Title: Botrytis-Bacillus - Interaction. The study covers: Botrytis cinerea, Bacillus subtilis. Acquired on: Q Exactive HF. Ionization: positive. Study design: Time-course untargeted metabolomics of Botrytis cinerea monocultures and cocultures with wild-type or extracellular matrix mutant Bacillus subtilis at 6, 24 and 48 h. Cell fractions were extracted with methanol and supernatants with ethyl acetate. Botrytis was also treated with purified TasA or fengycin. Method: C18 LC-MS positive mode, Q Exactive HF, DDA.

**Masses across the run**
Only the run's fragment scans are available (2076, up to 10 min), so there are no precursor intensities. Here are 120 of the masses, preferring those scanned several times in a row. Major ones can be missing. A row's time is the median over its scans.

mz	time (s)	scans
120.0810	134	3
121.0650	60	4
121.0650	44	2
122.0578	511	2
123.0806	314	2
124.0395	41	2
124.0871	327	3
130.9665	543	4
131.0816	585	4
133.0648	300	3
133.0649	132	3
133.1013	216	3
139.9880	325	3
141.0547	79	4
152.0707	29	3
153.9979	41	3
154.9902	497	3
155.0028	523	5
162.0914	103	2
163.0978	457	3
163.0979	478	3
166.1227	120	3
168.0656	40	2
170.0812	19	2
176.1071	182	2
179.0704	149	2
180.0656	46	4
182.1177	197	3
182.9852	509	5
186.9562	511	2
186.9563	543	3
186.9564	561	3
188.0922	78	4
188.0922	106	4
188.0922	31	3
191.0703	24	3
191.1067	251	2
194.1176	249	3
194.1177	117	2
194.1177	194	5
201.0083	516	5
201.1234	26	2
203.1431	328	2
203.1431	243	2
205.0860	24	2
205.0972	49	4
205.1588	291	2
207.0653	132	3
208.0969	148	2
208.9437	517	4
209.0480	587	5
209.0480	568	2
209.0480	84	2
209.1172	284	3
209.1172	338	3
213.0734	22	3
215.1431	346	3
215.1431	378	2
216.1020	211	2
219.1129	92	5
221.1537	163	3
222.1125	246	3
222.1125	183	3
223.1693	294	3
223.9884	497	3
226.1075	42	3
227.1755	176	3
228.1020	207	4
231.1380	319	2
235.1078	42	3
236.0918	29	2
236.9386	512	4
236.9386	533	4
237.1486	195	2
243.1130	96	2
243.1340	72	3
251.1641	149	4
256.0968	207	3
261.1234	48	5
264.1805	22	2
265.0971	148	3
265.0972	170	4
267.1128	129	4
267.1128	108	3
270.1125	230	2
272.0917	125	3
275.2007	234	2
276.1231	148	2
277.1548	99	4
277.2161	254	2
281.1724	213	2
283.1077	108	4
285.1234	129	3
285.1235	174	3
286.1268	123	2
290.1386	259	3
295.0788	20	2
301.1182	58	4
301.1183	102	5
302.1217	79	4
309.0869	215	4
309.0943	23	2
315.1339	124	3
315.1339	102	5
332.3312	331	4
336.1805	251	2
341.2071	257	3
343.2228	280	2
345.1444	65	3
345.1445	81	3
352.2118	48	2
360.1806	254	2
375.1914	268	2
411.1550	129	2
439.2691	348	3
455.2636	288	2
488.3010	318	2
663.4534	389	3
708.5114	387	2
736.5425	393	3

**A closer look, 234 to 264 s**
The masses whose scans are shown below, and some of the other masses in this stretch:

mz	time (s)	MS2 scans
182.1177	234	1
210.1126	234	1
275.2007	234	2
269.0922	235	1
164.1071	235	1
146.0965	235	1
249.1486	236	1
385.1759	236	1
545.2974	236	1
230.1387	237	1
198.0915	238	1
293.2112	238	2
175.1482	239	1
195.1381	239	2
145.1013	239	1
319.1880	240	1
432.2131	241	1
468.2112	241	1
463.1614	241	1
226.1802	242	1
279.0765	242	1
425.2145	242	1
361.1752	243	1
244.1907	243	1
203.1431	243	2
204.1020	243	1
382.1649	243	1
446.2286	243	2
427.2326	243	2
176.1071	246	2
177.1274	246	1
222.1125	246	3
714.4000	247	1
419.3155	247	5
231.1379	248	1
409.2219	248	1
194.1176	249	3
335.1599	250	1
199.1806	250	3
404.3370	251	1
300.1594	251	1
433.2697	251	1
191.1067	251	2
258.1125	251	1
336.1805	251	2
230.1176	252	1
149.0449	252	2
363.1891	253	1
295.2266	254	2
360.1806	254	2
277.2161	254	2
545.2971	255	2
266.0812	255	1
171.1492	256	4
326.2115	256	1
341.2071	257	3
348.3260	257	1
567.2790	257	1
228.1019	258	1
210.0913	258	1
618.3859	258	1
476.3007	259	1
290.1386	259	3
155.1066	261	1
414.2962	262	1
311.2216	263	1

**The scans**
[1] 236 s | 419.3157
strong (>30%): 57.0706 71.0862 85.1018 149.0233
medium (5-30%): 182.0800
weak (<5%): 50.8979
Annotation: Likely formula C26H42O4 ([M+H]+, ion C26H43O4+). Likely class: Benzene and substituted derivatives.
Fragment ions: 57.0706 C4H9+ | 71.0862 C5H11+ | 85.1018 C6H13+ | 149.0233 C8H5O3+

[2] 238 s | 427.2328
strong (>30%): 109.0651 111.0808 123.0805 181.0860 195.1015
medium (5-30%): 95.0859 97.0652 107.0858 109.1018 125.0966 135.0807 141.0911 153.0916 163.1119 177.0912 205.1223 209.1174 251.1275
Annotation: Likely formula C22H34O8 ([M+H]+, ion C22H35O8+). A better scan would help confirm this.
Fragment ions: 95.0859 C7H11+ | 97.0652 C6H9O+ | 107.0858 C8H11+ | 109.0651 C7H9O+ | 109.1018 C8H13+ | 111.0808 C7H11O+ | 123.0805 C8H11O+ | 125.0966 C8H13O+ | 135.0807 C9H11O+ | 141.0911 C8H13O2+ | 153.0916 C9H13O2+ | 163.1119 C11H15O+ | 177.0912 C11H13O2+ | 181.0860 C10H13O3+ | 195.1015 C11H15O3+ | 205.1223 C13H17O2+ | 209.1174 C12H17O3+ | 251.1275 C14H19O4+
Candidates for C22H34O8 [M+H]+, with the chance of each: Botcinin A, CCCCC(O)C=CC(=O)OC1C(C)OC2(C)C(OC(C)=O)C(C)C(=O)OC2C1C, p=23% | other, p=77%

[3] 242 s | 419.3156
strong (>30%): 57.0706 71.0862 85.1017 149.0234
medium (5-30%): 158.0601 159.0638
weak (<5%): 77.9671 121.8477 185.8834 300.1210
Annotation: Likely formula C26H42O4 ([M+H]+, ion C26H43O4+). Likely class: Benzene and substituted derivatives.
Fragment ions: 57.0706 C4H9+ | 71.0862 C5H11+ | 85.1017 C6H13+ | 149.0234 C8H5O3+

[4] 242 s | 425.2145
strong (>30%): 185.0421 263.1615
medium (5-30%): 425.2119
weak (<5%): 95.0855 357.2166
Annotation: The ion is C20H34NaO8+.
Fragment ions: 185.0421 C6H10NaO5+ | 263.1615 C14H24NaO3+ | 425.2119 C20H34NaO8+ precursor

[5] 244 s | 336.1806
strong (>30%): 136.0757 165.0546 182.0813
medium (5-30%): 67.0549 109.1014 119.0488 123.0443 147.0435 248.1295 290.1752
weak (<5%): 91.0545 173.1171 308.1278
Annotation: Likely formula C18H25NO5 ([M+H]+, ion C18H26NO5+). Likely class: Carboxylic acids and derivatives.
Fragment ions: 67.0549 C5H7+ | 91.0545 C7H7+ | 109.1014 C8H13+ | 119.0488 C8H7O+ | 123.0443 C7H7O2+ | 136.0757 C8H10NO+ | 147.0435 C9H7O2+ | 165.0546 C9H9O3+ | 182.0813 C9H12NO3+ | 248.1295 C14H18NO3+ (C4H8O2 lost) | 290.1752 C17H24NO3+ (CH2O2 lost)
Candidates for C18H25NO5 [M+H]+, with the chance of each: 3-(4-hydroxyphenyl)-2-(3-oxononanoylamino)propanoic acid, CCCCCCC(=O)CC(=O)NC(Cc1ccc(O)cc1)C(=O)O, p=19% | CC(=O)CCCCCCC(=O)NC(Cc1ccc(O)cc1)C(=O)O (in silico), p=9% | other, p=72%

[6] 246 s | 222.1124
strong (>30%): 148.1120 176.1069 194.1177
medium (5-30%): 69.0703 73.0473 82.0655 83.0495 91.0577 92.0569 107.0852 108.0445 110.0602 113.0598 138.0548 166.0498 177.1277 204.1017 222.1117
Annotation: Likely formula C12H15NO3 ([M+H]+, ion C12H16NO3+).
Fragment ions: 69.0703 C5H9+ | 82.0655 C5H8N+ | 83.0495 C5H7O+ | 107.0852 C8H11+ | 108.0445 C6H6NO+ | 110.0602 C6H8NO+ | 113.0598 C6H9O2+ | 138.0548 C7H8NO2+ (C5H8O lost) | 148.1120 C10H14N+ (C2H2O3 lost) | 166.0498 C8H8NO3+ (C4H8 lost) | 176.1069 C11H14NO+ (CH2O2 lost) | 194.1177 C11H16NO2+ (CO lost) | 204.1017 C12H14NO2+ (H2O lost) | 222.1117 C12H16NO3+ precursor
Candidates for C12H15NO3 [M+H]+, with the chance of each: CCC(C)C1C(=O)OCc2ccc(C=O)n21, p=20% | CC(C)CC1C(=O)OCc2ccc(C=O)n21, p=12% | Cc1ccc(C=O)n1C1C(=O)OC(C)C1C (in silico), p=3% | other, p=65%

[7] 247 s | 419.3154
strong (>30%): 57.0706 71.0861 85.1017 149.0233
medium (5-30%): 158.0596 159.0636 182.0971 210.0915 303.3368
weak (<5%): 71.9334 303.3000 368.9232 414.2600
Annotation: Likely formula C26H42O4 ([M+H]+, ion C26H43O4+). Likely class: Benzene and substituted derivatives.
Fragment ions: 57.0706 C4H9+ | 71.0861 C5H11+ | 85.1017 C6H13+ | 149.0233 C8H5O3+

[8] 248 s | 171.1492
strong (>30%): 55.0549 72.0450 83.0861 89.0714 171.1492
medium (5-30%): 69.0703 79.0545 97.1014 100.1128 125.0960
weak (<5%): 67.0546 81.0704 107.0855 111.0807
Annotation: Likely formula C9H18N2O ([M+H]+, ion C9H19N2O+).
Fragment ions: 55.0549 C4H7+ | 69.0703 C5H9+ | 72.0450 C3H6NO+ (C6H13N lost) | 79.0545 C6H7+ | 83.0861 C6H11+ (C3H8N2O lost) | 89.0714 C3H9N2O+ (C6H10 lost) | 97.1014 C7H13+ (C2H6N2O lost) | 100.1128 C6H14N+ (C3H5NO lost) | 107.0855 C8H11+ | 125.0960 C8H13O+ (CH6N2 lost) | 171.1492 C9H19N2O+ precursor
Candidates for C9H18N2O [M+H]+, with the chance of each: 3-Cyclohexyl-1,1-dimethylurea, CN(C)C(=O)NC1CCCCC1, p=49% | other, p=51%

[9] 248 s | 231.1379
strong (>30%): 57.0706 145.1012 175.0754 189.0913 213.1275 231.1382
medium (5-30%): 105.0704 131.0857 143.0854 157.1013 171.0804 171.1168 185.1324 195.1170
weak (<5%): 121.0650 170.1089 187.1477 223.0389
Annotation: The ion is C15H19O2+.
Fragment ions: 57.0706 C4H9+ | 105.0704 C8H9+ | 121.0650 C8H9O+ | 131.0857 C10H11+ | 143.0854 C11H11+ (C4H8O2 lost) | 145.1012 C11H13+ (C4H6O2 lost) | 157.1013 C12H13+ (C3H6O2 lost) | 171.0804 C12H11O+ (C3H8O lost) | 171.1168 C13H15+ (C2H4O2 lost) | 175.0754 C11H11O2+ (C4H8 lost) | 185.1324 C14H17+ (CH2O2 lost) | 187.1477 C14H19+ (CO2 lost) | 189.0913 C12H13O2+ (C3H6 lost) | 195.1170 C15H15+ (2 H2O lost) | 213.1275 C15H17O+ (H2O lost) | 231.1382 C15H19O2+ precursor

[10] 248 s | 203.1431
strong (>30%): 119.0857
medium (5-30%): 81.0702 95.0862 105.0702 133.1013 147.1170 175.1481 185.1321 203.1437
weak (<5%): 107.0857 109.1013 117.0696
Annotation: The ion is C14H19O+.
Fragment ions: 81.0702 C6H9+ | 95.0862 C7H11+ | 105.0702 C8H9+ (C6H10O lost) | 107.0857 C8H11+ (C6H8O lost) | 109.1013 C8H13+ (C6H6O lost) | 119.0857 C9H11+ (C5H8O lost) | 133.1013 C10H13+ (C4H6O lost) | 147.1170 C11H15+ (C3H4O lost) | 175.1481 C13H19+ (CO lost) | 185.1321 C14H17+ (H2O lost) | 203.1437 C14H19O+ precursor

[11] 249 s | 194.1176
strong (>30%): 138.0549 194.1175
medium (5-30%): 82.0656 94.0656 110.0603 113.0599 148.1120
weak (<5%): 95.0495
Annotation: The ion is C11H16NO2+. Possibly formed in the source.
Fragment ions: 82.0656 C5H8N+ | 94.0656 C6H8N+ | 110.0603 C6H8NO+ (C5H8O lost) | 113.0599 C6H9O2+ (C5H7N lost) | 138.0549 C7H8NO2+ (C4H8 lost) | 148.1120 C10H14N+ (CH2O2 lost) | 194.1175 C11H16NO2+ precursor

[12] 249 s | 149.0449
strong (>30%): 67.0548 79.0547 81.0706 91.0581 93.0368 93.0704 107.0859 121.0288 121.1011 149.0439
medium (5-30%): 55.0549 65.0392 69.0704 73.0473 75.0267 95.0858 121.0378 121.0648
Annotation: Small ions: 79.0547 C6H7+.

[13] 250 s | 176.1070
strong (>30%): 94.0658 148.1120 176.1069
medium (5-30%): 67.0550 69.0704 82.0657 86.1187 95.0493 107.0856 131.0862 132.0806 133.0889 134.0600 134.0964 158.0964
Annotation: The ion is C11H14NO+. Possibly formed in the source.
Fragment ions: 67.0550 C5H7+ | 69.0704 C5H9+ | 82.0657 C5H8N+ (C6H6O lost) | 94.0658 C6H8N+ (C5H6O lost) | 95.0493 C6H7O+ (C5H7N lost) | 107.0856 C8H11+ (C3H3NO lost) | 131.0862 C10H11+ (CH3NO lost) | 132.0806 C9H10N+ (C2H4O lost) | 134.0600 C8H8NO+ (C3H6 lost) | 134.0964 C9H12N+ (C2H2O lost) | 148.1120 C10H14N+ (CO lost) | 158.0964 C11H12N+ (H2O lost) | 176.1069 C11H14NO+ precursor

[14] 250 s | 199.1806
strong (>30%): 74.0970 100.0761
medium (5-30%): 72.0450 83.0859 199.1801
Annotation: Likely formula C11H22N2O ([M+H]+, ion C11H23N2O+). Likely class: Organic carbonic acids and derivatives.
Fragment ions: 72.0450 C3H6NO+ | 74.0970 C4H12N+ | 83.0859 C6H11+ | 100.0761 C5H10NO+ (C6H13N lost) | 199.1801 C11H23N2O+ precursor
Candidates for C11H22N2O [M+H]+, with the chance of each: 3-cyclohexyl-1,1-diethylurea, CCN(CC)C(=O)NC1CCCCC1, p=20% | other, p=80%

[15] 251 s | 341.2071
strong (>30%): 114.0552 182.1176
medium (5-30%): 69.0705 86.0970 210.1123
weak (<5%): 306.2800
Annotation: Likely formula C17H28N2O5 ([M+H]+, ion C17H29N2O5+). Likely class: Carboxylic acids and derivatives.
Fragment ions: 69.0705 C5H9+ | 86.0970 C5H12N+ | 114.0552 C5H8NO2+ | 182.1176 C10H16NO2+ | 210.1123 C11H16NO3+

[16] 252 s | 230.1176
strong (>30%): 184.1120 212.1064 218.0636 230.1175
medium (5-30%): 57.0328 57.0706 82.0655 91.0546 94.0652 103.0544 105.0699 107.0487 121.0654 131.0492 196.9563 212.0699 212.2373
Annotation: Likely formula C14H15NO2 ([M+H]+, ion C14H16NO2+).
Fragment ions: 57.0328 C3H5O+ | 57.0706 C4H9+ | 82.0655 C5H8N+ | 91.0546 C7H7+ | 94.0652 C6H8N+ | 103.0544 C8H7+ | 105.0699 C8H9+ | 107.0487 C7H7O+ | 121.0654 C8H9O+ | 131.0492 C9H7O+ (C5H9NO lost) | 184.1120 C13H14N+ (CH2O2 lost) | 212.1064 C14H14NO+ (H2O lost) | 230.1175 C14H16NO2+ precursor
Candidates for C14H15NO2 [M+H]+, with the chance of each: 2-(2-methylpyrrol-1-yl)-3-phenylpropanoic acid, Cc1cccn1C(Cc1ccccc1)C(=O)O, p=29% | Cn1cccc1C(=O)C(O)Cc1ccccc1 (in silico), p=3% | other, p=68%

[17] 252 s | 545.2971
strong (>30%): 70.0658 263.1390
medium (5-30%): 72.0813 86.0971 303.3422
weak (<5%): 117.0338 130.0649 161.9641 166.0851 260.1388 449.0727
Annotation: Likely formula C28H40N4O7 ([M+H]+, ion C28H41N4O7+).
Fragment ions: 70.0658 C4H8N+ | 72.0813 C4H10N+ | 86.0971 C5H12N+ | 263.1390 C14H19N2O3+

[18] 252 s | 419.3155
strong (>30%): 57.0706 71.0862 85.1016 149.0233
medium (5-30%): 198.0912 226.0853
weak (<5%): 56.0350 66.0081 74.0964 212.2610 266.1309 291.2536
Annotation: Likely formula C26H42O4 ([M+H]+, ion C26H43O4+). Likely class: Benzene and substituted derivatives.
Fragment ions: 57.0706 C4H9+ | 71.0862 C5H11+ | 85.1016 C6H13+ | 149.0233 C8H5O3+ | 291.2536 C16H35O4+

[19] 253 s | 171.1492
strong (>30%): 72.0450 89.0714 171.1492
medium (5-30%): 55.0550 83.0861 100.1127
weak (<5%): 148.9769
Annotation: Likely formula C9H18N2O ([M+H]+, ion C9H19N2O+).
Fragment ions: 55.0550 C4H7+ | 72.0450 C3H6NO+ (C6H13N lost) | 83.0861 C6H11+ (C3H8N2O lost) | 89.0714 C3H9N2O+ (C6H10 lost) | 100.1127 C6H14N+ (C3H5NO lost) | 171.1492 C9H19N2O+ precursor
Candidates for C9H18N2O [M+H]+, with the chance of each: 3-Cyclohexyl-1,1-dimethylurea, CN(C)C(=O)NC1CCCCC1, p=28% | other, p=72%

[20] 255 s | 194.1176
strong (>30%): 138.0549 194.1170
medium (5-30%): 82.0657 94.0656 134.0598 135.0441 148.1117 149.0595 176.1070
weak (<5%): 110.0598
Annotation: The ion is C11H16NO2+. Possibly formed in the source.
Fragment ions: 82.0657 C5H8N+ | 94.0656 C6H8N+ | 110.0598 C6H8NO+ (C5H8O lost) | 134.0598 C8H8NO+ (C3H8O lost) | 135.0441 C8H7O2+ (C3H9N lost) | 138.0549 C7H8NO2+ (C4H8 lost) | 148.1117 C10H14N+ (CH2O2 lost) | 149.0595 C9H9O2+ (C2H7N lost) | 176.1070 C11H14NO+ (H2O lost) | 194.1170 C11H16NO2+ precursor

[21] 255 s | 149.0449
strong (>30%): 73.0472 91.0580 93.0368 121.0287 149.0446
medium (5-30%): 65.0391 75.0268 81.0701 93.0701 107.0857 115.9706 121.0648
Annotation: Unknown.

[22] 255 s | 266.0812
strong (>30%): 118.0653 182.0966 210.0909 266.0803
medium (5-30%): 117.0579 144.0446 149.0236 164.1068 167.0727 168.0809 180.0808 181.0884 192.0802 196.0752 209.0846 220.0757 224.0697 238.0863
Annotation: The ion is C16H12NO3+.
Fragment ions: 117.0579 C8H7N+• | 118.0653 C8H8N+ | 144.0446 C9H6NO+ | 149.0236 C8H5O3+ | 167.0727 C12H9N+• | 168.0809 C12H10N+ (C4H2O3 lost) | 180.0808 C13H10N+ (C3H2O3 lost) | 181.0884 C13H11N+• | 182.0966 C13H12N+ (C3O3 lost) | 192.0802 C14H10N+ (C2H2O3 lost) | 196.0752 C13H10NO+ (C3H2O2 lost) | 209.0846 C14H11NO+• | 210.0909 C14H12NO+ (C2O2 lost) | 220.0757 C15H10NO+ (CH2O2 lost) | 238.0863 C15H12NO2+ (CO lost) | 266.0803 C16H12NO3+ precursor

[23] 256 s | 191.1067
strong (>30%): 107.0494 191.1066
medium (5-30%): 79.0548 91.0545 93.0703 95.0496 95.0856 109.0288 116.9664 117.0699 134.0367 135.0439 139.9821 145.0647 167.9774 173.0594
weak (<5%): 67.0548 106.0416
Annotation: The ion is C12H15O2+.
Fragment ions: 67.0548 C5H7+ | 79.0548 C6H7+ | 91.0545 C7H7+ | 93.0703 C7H9+ (C5H6O2 lost) | 95.0496 C6H7O+ (C6H8O lost) | 95.0856 C7H11+ (C5H4O2 lost) | 106.0416 C7H6O+• | 107.0494 C7H7O+ (C5H8O lost) | 109.0288 C6H5O2+ (C6H10 lost) | 117.0699 C9H9+ (C3H6O2 lost) | 134.0367 C8H6O2+• | 135.0439 C8H7O2+ (C4H8 lost) | 145.0647 C10H9O+ (C2H6O lost) | 191.1066 C12H15O2+ precursor

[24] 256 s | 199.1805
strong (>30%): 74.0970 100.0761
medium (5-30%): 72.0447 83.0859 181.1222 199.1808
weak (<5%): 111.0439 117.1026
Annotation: Likely formula C11H22N2O ([M+H]+, ion C11H23N2O+). Likely class: Organic carbonic acids and derivatives.
Fragment ions: 72.0447 C3H6NO+ | 74.0970 C4H12N+ | 83.0859 C6H11+ | 100.0761 C5H10NO+ (C6H13N lost) | 199.1808 C11H23N2O+ precursor
Candidates for C11H22N2O [M+H]+, with the chance of each: 3-cyclohexyl-1,1-diethylurea, CCN(CC)C(=O)NC1CCCCC1, p=20% | other, p=80%

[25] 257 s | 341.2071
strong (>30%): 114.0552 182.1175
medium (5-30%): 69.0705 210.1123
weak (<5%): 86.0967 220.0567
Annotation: Likely formula C17H28N2O5 ([M+H]+, ion C17H29N2O5+). Likely class: Carboxylic acids and derivatives.
Fragment ions: 69.0705 C5H9+ | 114.0552 C5H8NO2+ | 182.1175 C10H16NO2+ | 210.1123 C11H16NO3+

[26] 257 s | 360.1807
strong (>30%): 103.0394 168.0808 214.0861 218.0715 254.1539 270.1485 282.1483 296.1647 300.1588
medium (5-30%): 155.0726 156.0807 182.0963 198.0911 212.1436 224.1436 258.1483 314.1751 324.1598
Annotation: Likely formula C20H25NO5 ([M+H]+, ion C20H26NO5+).
Fragment ions: 103.0394 C4H7O3+ | 155.0726 C11H9N+• | 156.0807 C11H10N+ | 168.0808 C12H10N+ | 182.0963 C13H12N+ | 198.0911 C13H12NO+ | 212.1436 C15H18N+ | 214.0861 C13H12NO2+ | 224.1436 C16H18N+ | 254.1539 C17H20NO+ | 270.1485 C17H20NO2+ (C3H6O3 lost) | 296.1647 C19H22NO2+ (CH2O2 + H2O lost) | 314.1751 C19H24NO3+ (CH2O2 lost) | 324.1598 C20H22NO3+ (2 H2O lost)

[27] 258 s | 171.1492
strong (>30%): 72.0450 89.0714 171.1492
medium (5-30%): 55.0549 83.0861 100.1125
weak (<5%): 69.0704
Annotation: Likely formula C9H18N2O ([M+H]+, ion C9H19N2O+).
Fragment ions: 55.0549 C4H7+ | 72.0450 C3H6NO+ (C6H13N lost) | 83.0861 C6H11+ (C3H8N2O lost) | 89.0714 C3H9N2O+ (C6H10 lost) | 100.1125 C6H14N+ (C3H5NO lost) | 171.1492 C9H19N2O+ precursor
Candidates for C9H18N2O [M+H]+, with the chance of each: 3-Cyclohexyl-1,1-dimethylurea, CN(C)C(=O)NC1CCCCC1, p=28% | other, p=72%

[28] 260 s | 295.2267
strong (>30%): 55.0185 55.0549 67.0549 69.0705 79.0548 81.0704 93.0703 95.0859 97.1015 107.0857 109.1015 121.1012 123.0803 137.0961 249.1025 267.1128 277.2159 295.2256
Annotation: The ion is C18H31O3+.
Fragment ions: 55.0185 C3H3O+ | 55.0549 C4H7+ | 67.0549 C5H7+ | 69.0705 C5H9+ | 79.0548 C6H7+ | 81.0704 C6H9+ | 93.0703 C7H9+ | 95.0859 C7H11+ | 97.1015 C7H13+ | 107.0857 C8H11+ | 109.1015 C8H13+ | 121.1012 C9H13+ | 123.0803 C8H11O+ | 137.0961 C9H13O+ | 277.2159 C18H29O2+ (H2O lost) | 295.2256 C18H31O3+ precursor

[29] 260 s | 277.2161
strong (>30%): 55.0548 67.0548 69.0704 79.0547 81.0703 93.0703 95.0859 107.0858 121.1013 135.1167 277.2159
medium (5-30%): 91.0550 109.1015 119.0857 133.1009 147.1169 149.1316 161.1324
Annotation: The ion is C18H29O2+.
Fragment ions: 55.0548 C4H7+ | 67.0548 C5H7+ | 69.0704 C5H9+ | 79.0547 C6H7+ | 81.0703 C6H9+ | 91.0550 C7H7+ | 93.0703 C7H9+ | 95.0859 C7H11+ | 107.0858 C8H11+ | 109.1015 C8H13+ | 119.0857 C9H11+ | 121.1013 C9H13+ | 133.1009 C10H13+ | 135.1167 C10H15+ | 147.1169 C11H15+ | 161.1324 C12H17+ | 277.2159 C18H29O2+ precursor

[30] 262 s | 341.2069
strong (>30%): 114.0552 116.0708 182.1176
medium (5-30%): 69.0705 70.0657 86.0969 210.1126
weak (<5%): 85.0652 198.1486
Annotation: Likely formula C17H28N2O5 ([M+H]+, ion C17H29N2O5+). Likely class: Carboxylic acids and derivatives.
Fragment ions: 69.0705 C5H9+ | 70.0657 C4H8N+ | 86.0969 C5H12N+ | 114.0552 C5H8NO2+ | 116.0708 C5H10NO2+ | 182.1176 C10H16NO2+ | 198.1486 C11H20NO2+ | 210.1126 C11H16NO3+

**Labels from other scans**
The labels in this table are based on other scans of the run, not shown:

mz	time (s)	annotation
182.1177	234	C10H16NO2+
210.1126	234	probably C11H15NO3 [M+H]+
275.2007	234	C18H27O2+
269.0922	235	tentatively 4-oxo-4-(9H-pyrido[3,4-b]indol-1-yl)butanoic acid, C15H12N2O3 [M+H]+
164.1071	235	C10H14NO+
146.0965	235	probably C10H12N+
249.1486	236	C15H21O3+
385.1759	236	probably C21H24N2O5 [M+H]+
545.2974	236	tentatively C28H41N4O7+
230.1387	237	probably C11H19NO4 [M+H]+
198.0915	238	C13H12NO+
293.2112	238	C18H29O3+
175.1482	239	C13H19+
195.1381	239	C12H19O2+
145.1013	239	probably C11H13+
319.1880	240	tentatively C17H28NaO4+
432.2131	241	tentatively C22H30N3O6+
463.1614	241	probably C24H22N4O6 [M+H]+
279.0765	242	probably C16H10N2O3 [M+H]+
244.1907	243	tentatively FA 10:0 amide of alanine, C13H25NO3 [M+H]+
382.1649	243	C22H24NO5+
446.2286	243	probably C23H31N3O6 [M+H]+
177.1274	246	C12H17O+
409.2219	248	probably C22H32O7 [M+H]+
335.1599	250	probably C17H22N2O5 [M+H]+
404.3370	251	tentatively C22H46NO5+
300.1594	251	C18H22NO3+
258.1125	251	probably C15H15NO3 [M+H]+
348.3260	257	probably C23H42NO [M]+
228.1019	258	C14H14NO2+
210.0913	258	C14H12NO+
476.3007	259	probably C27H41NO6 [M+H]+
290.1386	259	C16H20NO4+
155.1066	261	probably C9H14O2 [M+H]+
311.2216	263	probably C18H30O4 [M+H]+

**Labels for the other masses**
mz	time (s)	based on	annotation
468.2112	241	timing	probably [M+Na]+ of the molecule that gives 446.2286 (C23H31N3O6)
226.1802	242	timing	probably [M+H-H2O]+ of the molecule that gives 244.1907 (tentatively FA 10:0 amide of alanine)
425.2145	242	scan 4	C20H34NaO8+
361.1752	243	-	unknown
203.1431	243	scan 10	C14H19O+
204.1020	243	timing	probably [M+H-H2O]+ of the molecule that gives 222.1125 (C12H15NO3)
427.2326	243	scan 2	probably C22H34O8 [M+H]+
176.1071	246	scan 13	C11H14NO+
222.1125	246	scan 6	probably C12H15NO3 [M+H]+
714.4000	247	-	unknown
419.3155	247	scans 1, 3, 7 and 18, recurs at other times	probably C26H42O4 [M+H]+ (perhaps background, or a peak's tail)
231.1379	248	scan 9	C15H19O2+
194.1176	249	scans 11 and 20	C11H16NO2+
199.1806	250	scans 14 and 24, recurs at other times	probably C11H22N2O [M+H]+ (perhaps background, or a peak's tail)
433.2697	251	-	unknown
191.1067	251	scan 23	C12H15O2+
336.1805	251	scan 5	probably C18H25NO5 [M+H]+
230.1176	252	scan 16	probably C14H15NO2 [M+H]+
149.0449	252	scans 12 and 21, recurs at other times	unknown (perhaps background, or a peak's tail)
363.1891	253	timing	probably [M+Na]+ of the molecule that gives 341.2071 (C17H28N2O5)
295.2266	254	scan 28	C18H31O3+
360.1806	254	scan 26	probably C20H25NO5 [M+H]+
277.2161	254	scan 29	C18H29O2+
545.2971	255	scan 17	probably C28H40N4O7 [M+H]+
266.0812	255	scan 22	C16H12NO3+
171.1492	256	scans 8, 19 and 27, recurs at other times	probably C9H18N2O [M+H]+ (perhaps background, or a peak's tail)
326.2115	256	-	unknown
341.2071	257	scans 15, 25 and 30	probably C17H28N2O5 [M+H]+
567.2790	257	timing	probably [M+Na]+ of the molecule that gives 545.2971 (C28H40N4O7)
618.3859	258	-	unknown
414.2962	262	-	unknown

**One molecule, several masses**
- At 243 s, 2 masses probably come from one molecule, tentatively FA 10:0 amide of alanine (C13H25NO3): 244.1907 [M+H]+ and 226.1802 [M+H-H2O]+.
- At 243 s, 2 masses probably come from one molecule, C23H31N3O6: 446.2286 [M+H]+ and 468.2112 [M+Na]+.
- At 246 s, 2 masses probably come from one molecule, C12H15NO3: 222.1125 [M+H]+ and 204.1020 [M+H-H2O]+.
- At 255 s, 2 masses probably come from one molecule, C28H40N4O7: 545.2971 [M+H]+ and 567.2790 [M+Na]+.
- At 257 s, 2 masses probably come from one molecule, C17H28N2O5: 341.2071 [M+H]+ and 363.1891 [M+Na]+.